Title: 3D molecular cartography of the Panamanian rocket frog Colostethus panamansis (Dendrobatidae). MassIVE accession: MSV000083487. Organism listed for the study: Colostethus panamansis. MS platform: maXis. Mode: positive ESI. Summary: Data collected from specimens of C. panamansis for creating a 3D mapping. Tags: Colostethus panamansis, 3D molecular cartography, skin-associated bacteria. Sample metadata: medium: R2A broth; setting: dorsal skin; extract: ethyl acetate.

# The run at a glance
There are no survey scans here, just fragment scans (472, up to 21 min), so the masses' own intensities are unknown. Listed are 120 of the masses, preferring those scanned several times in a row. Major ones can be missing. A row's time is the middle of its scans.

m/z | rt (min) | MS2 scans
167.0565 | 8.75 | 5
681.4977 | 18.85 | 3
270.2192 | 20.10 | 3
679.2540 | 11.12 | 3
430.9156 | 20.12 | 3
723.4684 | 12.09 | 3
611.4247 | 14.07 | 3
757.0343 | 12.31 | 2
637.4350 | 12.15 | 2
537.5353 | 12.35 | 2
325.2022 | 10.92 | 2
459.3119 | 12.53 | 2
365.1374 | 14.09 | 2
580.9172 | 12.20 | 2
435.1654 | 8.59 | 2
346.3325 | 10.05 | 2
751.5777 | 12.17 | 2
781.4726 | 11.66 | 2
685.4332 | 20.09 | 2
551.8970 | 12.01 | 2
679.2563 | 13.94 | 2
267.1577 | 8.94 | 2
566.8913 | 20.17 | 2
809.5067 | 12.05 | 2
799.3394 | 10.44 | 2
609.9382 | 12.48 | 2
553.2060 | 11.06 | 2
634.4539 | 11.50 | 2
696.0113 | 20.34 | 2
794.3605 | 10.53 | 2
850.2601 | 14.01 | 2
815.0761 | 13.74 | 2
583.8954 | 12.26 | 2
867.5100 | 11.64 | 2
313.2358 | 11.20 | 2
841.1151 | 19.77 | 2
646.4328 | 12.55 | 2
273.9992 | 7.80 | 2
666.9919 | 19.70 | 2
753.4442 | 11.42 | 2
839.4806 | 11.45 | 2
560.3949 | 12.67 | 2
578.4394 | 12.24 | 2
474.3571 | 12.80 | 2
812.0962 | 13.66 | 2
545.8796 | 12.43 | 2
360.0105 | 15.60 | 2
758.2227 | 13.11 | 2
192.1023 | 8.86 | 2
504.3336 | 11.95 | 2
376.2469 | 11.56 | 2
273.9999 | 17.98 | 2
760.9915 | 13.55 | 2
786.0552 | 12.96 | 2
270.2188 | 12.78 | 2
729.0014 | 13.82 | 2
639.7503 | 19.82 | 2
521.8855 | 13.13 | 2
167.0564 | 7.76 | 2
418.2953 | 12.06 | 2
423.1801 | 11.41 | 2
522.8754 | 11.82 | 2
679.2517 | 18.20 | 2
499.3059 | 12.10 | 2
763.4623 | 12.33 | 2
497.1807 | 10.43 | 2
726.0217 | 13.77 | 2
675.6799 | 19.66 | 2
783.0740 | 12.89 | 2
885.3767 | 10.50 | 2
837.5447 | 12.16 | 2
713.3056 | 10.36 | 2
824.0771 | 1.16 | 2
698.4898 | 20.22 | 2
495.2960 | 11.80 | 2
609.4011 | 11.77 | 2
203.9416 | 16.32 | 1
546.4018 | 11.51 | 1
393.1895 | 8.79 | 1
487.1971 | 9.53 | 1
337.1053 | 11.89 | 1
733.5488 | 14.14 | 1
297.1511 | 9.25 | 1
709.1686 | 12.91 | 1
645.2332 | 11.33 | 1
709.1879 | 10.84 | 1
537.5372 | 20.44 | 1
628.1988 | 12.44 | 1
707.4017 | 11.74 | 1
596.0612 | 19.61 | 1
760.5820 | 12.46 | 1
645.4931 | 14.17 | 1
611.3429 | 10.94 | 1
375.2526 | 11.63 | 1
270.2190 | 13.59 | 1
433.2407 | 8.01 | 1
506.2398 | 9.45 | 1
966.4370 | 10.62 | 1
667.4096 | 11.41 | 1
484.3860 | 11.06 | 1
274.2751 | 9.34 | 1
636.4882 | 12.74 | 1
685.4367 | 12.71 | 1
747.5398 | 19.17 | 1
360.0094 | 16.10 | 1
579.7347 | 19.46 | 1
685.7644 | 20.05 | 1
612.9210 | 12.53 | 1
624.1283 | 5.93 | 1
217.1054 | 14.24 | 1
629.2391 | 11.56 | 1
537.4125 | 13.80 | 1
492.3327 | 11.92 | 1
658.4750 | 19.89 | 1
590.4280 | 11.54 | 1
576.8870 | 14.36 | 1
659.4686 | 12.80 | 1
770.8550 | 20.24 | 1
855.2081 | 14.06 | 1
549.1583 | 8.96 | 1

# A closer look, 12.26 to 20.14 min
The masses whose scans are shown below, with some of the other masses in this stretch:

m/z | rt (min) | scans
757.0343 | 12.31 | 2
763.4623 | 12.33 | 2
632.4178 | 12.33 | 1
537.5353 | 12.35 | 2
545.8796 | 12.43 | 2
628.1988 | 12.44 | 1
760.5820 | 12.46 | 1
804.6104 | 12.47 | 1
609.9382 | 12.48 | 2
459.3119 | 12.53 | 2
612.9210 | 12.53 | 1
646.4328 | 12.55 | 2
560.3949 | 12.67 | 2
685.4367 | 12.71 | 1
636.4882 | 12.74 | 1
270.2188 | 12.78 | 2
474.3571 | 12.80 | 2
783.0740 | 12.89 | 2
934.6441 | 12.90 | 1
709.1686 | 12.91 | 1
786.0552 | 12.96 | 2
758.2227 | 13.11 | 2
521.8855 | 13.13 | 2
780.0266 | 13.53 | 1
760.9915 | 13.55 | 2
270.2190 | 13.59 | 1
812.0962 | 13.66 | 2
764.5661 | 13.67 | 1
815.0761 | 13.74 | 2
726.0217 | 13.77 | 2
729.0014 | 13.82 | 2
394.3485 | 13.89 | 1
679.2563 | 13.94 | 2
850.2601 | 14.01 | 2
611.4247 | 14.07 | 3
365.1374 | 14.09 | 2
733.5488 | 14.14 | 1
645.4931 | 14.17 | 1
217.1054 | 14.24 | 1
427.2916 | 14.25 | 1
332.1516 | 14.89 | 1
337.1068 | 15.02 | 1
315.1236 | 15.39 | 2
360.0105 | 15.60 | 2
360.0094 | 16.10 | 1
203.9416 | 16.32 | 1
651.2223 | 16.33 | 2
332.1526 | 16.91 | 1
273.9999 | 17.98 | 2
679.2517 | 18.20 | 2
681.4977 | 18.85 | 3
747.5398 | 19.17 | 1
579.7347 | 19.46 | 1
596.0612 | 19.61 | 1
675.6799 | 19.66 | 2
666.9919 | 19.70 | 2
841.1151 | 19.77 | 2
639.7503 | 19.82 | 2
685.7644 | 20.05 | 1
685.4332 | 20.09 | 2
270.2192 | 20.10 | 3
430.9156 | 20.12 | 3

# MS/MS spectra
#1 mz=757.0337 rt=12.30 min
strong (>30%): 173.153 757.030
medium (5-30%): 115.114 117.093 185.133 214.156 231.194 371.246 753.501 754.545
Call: Small ions: 117.093 C6H13O2+, 115.114 C7H15O+.

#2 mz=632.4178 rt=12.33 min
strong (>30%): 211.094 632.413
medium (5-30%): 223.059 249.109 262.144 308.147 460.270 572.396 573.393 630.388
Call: Losses from the precursor: C2H4O2 to 572.396.

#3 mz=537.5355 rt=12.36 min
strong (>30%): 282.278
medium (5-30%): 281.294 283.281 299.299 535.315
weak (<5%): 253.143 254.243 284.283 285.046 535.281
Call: [M+H]+ of C34H68N2O2; a weak lead is N-[2-(hexadecanoylamino)ethyl]hexadecanamide, CCCCCCCCCCCCCCCC(=O)NCCNC(=O)CCCCCCCCCCCCCCC or something close to it. This scan alone may not settle the call. Estimated probability 0.59.
Peak assignments: 281.294 C18H37N2+ | 282.278 C18H36NO+

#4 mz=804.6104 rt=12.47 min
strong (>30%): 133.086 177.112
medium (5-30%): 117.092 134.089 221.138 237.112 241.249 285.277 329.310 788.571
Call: Ion formula probably C40H86NO14+. This scan alone may not settle the call. Estimated probability 0.77.
Peak assignments: 117.092 C6H13O2+ | 133.086 C6H13O3+ | 177.112 C8H17O4+ | 221.138 C10H21O5+ | 237.112 C13H17O4+ | 285.277 C18H37O2+ | 788.571 C39H82NO14+ (CH4 lost)

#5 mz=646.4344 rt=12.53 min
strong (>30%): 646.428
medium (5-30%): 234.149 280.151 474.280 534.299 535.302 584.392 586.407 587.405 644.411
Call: Ion formula probably C35H61NNaO8+. This scan alone may not settle the call. Estimated probability 0.69.
Peak assignments: 280.151 C13H23NNaO4+ | 474.280 C25H41NNaO6+ | 534.299 C27H45NNaO8+ | 586.407 C33H57NNaO6+ (C2H4O2 lost) | 646.428 precursor

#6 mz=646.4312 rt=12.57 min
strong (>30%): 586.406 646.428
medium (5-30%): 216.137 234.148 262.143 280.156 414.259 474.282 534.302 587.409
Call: Ion C35H61NNaO8+, likely [M+Na]+ of C35H61NO8; structure open. Estimated probability 0.72.
Peak assignments: 280.156 C15H22NO4+ | 474.282 C25H41NNaO6+ | 534.302 C27H45NNaO8+ | 586.406 C33H57NNaO6+ (C2H4O2 lost) | 646.428 precursor

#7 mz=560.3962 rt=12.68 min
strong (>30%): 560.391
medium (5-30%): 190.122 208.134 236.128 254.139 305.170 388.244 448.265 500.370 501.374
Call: Ion C31H55NNaO6+, likely [M+Na]+ of C31H55NO6; structure open. Estimated probability 0.82.
Peak assignments: 208.134 C12H18NO2+ | 305.170 C16H26NaO4+ | 388.244 C21H35NNaO4+ | 448.265 C23H39NNaO6+ | 500.370 C29H51NNaO4+ (C2H4O2 lost) | 560.391 precursor

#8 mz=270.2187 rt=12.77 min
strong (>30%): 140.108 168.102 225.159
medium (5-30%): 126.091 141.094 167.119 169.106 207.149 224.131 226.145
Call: Ion C14H28N3O2+, likely [M+H]+ of C14H27N3O2; structure open. Estimated probability 0.86.
Peak assignments: 126.091 C7H12NO+ | 140.108 C8H14NO+ | 167.119 C9H15N2O+ | 168.102 C9H14NO2+ | 207.149 C12H19N2O+ | 225.159 C12H21N2O2+ (C2H7N lost)

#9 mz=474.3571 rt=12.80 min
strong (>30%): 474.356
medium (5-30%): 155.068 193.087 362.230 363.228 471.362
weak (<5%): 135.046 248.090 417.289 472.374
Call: Ion formula probably C29H48NO4+. Estimated probability 0.59.
Peak assignments: 135.046 C8H7O2+ | 193.087 C11H13O3+ | 248.090 C13H14NO4+ | 362.230 C21H32NO4+ | 474.356 precursor

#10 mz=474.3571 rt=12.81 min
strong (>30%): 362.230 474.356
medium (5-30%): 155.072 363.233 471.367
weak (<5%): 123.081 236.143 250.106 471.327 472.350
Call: Ion formula probably C29H48NO4+. Estimated probability 0.57.
Peak assignments: 123.081 C8H11O+ | 155.072 C8H11O3+ | 236.143 C17H18N+ | 250.106 C13H16NO4+ | 362.230 C21H32NO4+ | 474.356 precursor

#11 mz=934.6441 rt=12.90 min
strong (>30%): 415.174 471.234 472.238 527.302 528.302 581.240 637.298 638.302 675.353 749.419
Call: Ion formula probably C56H88NO10+. Estimated probability 0.48.
Peak assignments: 527.302 C31H43O7+ | 528.302 C30H42NO7+ | 581.240 C32H37O10+ | 637.298 C36H45O10+ | 638.302 C35H44NO10+ | 749.419 C44H61O10+

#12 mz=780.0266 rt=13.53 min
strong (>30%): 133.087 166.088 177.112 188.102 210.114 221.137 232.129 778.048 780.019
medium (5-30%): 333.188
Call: No confident match or formula.

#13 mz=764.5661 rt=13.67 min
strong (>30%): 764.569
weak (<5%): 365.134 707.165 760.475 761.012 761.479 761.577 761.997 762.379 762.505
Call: Ion formula probably C42H79NNaO9+. This ion alone may not settle the call.

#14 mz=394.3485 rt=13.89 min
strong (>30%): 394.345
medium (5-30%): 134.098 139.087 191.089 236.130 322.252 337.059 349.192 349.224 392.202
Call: Ion formula C28H44N+; adduct and structure open. This scan alone may not settle the call.

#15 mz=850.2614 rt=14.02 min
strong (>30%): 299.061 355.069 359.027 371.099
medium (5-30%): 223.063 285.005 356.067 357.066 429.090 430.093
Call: Reads as siloxane background ion. Estimated probability 0.95.

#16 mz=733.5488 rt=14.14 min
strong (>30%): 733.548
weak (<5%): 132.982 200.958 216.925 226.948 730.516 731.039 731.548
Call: Ion formula probably C38H78NaO11+. This ion alone may not settle the call.

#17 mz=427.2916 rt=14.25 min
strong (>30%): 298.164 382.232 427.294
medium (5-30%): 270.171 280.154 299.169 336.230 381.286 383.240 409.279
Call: Candidate ion formulas, none certain: C21H39N4O5+, score 0.40. Losses from the precursor: H2O to 409.279, C2H7N to 382.232, CH2O2 to 381.286, C3H9NO2 to 336.230.

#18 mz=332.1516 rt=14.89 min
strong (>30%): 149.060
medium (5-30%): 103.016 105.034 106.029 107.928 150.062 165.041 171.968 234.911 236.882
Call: Tentatively Diethylene glycol dibenzoate, O=C(OCCOCCOC(=O)c1ccccc1)c1ccccc1 (C18H18O5, [M+NH4]+). This scan alone may not settle the call. Estimated probability 0.66.
Possible structures for C18H18O5 [M+NH4]+ (probability): Diethylene glycol dibenzoate, O=C(OCCOCCOC(=O)c1ccccc1)c1ccccc1 0.66 | none of these 0.34
Peak assignments: 105.034 C7H5O+ | 149.060 C9H9O2+

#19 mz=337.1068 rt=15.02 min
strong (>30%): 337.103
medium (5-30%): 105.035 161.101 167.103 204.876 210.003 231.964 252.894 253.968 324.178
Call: Ion formula probably C18H18NaO5+. This ion alone may not settle the call.

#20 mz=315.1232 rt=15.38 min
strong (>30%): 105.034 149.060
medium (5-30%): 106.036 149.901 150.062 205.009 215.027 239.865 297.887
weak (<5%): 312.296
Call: [M+H]+ of C18H18O5, probably Diethylene glycol dibenzoate, O=C(OCCOCCOC(=O)c1ccccc1)c1ccccc1. This scan alone may not settle the call. Estimated probability 0.83.
Possible structures for C18H18O5 [M+H]+ (probability): Diethylene glycol dibenzoate, O=C(OCCOCCOC(=O)c1ccccc1)c1ccccc1 0.83 | none of these 0.17
Peak assignments: 105.034 C7H5O+ benzoyl | 149.060 C9H9O2+ (*CCOC(=O)c1ccccc1)

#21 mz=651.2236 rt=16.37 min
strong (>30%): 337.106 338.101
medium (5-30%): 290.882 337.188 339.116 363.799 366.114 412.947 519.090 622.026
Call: Ion formula probably C36H36NaO10+. Estimated probability 0.59.

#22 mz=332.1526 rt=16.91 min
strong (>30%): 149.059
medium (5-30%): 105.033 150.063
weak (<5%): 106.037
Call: [M+NH4]+ of C18H18O5, probably Diethylene glycol dibenzoate, O=C(OCCOCCOC(=O)c1ccccc1)c1ccccc1. This scan alone may not settle the call. Estimated probability 0.81.
Possible structures for C18H18O5 [M+NH4]+ (probability): Diethylene glycol dibenzoate, O=C(OCCOCCOC(=O)c1ccccc1)c1ccccc1 0.81 | none of these 0.19
Peak assignments: 105.033 C7H5O+ benzoyl | 149.059 C9H9O2+ (*CCOC(=O)c1ccccc1)

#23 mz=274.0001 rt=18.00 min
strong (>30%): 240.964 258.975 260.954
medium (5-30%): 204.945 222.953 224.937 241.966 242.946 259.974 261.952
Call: Reads as inorganic or metal-containing ion. Estimated probability 0.80.

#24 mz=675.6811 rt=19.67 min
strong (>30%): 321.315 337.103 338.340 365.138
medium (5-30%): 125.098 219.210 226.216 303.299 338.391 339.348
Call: Ion formula probably C44H87N2O2+. This scan alone may not settle the call. Estimated probability 0.74.
Peak assignments: 219.210 C16H27+ | 226.216 C14H28NO+ | 303.299 C17H39N2O2+ | 321.315 C22H41O+ | 338.340 C22H44NO+

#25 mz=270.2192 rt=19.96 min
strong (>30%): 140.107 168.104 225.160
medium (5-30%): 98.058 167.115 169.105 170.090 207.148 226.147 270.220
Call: Ion formula probably C14H28N3O2+. This scan alone may not settle the call. Estimated probability 0.72.
Peak assignments: 140.107 C8H14NO+ | 207.148 C12H19N2O+ | 225.160 C12H21N2O2+ (C2H7N lost) | 270.220 precursor

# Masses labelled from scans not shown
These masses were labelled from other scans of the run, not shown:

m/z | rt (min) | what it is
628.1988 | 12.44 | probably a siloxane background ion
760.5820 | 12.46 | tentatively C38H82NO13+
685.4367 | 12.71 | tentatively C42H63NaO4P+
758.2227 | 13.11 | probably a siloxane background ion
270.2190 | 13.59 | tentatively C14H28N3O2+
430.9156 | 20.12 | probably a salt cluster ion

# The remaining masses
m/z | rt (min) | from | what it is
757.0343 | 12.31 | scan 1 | unlabelled
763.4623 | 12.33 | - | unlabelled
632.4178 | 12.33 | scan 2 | unlabelled
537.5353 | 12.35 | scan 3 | tentatively N-[2-(hexadecanoylamino)ethyl]hexadecanamide or an isomer, C34H68N2O2 [M+H]+, usually a lab contaminant
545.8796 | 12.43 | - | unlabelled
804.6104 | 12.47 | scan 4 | tentatively C40H86NO14+
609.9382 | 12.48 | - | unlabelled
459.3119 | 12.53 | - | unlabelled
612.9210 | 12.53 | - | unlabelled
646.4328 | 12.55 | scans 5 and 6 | probably C35H61NO8 [M+Na]+
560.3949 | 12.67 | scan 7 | probably C31H55NO6 [M+Na]+
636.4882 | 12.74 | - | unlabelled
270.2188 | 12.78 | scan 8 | probably C14H27N3O2 [M+H]+
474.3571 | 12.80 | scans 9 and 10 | tentatively C29H48NO4+
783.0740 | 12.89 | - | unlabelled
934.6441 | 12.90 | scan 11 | tentatively C56H88NO10+
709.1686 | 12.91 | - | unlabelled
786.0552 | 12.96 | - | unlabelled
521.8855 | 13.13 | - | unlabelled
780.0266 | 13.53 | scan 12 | unlabelled
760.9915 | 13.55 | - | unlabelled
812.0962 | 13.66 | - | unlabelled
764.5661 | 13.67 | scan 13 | tentatively C42H79NNaO9+
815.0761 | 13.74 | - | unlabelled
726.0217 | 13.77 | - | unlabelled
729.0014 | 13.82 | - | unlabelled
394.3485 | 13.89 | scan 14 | probably C28H44N+
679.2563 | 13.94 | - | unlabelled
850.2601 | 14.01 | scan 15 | probably a siloxane background ion
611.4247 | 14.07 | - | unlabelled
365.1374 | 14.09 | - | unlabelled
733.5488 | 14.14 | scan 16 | tentatively C38H78NaO11+
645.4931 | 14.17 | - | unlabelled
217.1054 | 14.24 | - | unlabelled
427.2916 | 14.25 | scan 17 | unlabelled
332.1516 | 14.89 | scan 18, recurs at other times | tentatively Diethylene glycol dibenzoate, C18H18O5 [M+NH4]+, usually a lab contaminant (perhaps background, or a peak's tail)
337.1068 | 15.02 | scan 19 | tentatively C18H18NaO5+
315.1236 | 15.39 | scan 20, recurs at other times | likely Diethylene glycol dibenzoate, C18H18O5 [M+H]+, usually a lab contaminant (perhaps background, or a peak's tail)
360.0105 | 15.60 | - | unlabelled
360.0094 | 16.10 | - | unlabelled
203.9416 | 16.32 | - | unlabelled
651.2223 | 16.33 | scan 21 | tentatively C36H36NaO10+
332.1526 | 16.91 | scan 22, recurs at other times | likely Diethylene glycol dibenzoate, C18H18O5 [M+NH4]+, usually a lab contaminant (perhaps background, or a peak's tail)
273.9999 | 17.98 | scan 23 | probably an inorganic or metal-containing ion
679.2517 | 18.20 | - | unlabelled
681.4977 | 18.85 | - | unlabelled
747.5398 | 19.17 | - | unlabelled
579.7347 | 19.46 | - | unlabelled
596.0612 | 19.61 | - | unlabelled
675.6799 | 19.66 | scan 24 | tentatively C44H87N2O2+
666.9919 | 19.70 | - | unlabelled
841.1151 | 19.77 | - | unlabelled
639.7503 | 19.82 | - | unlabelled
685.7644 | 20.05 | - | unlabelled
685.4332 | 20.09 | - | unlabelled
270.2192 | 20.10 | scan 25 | tentatively C14H28N3O2+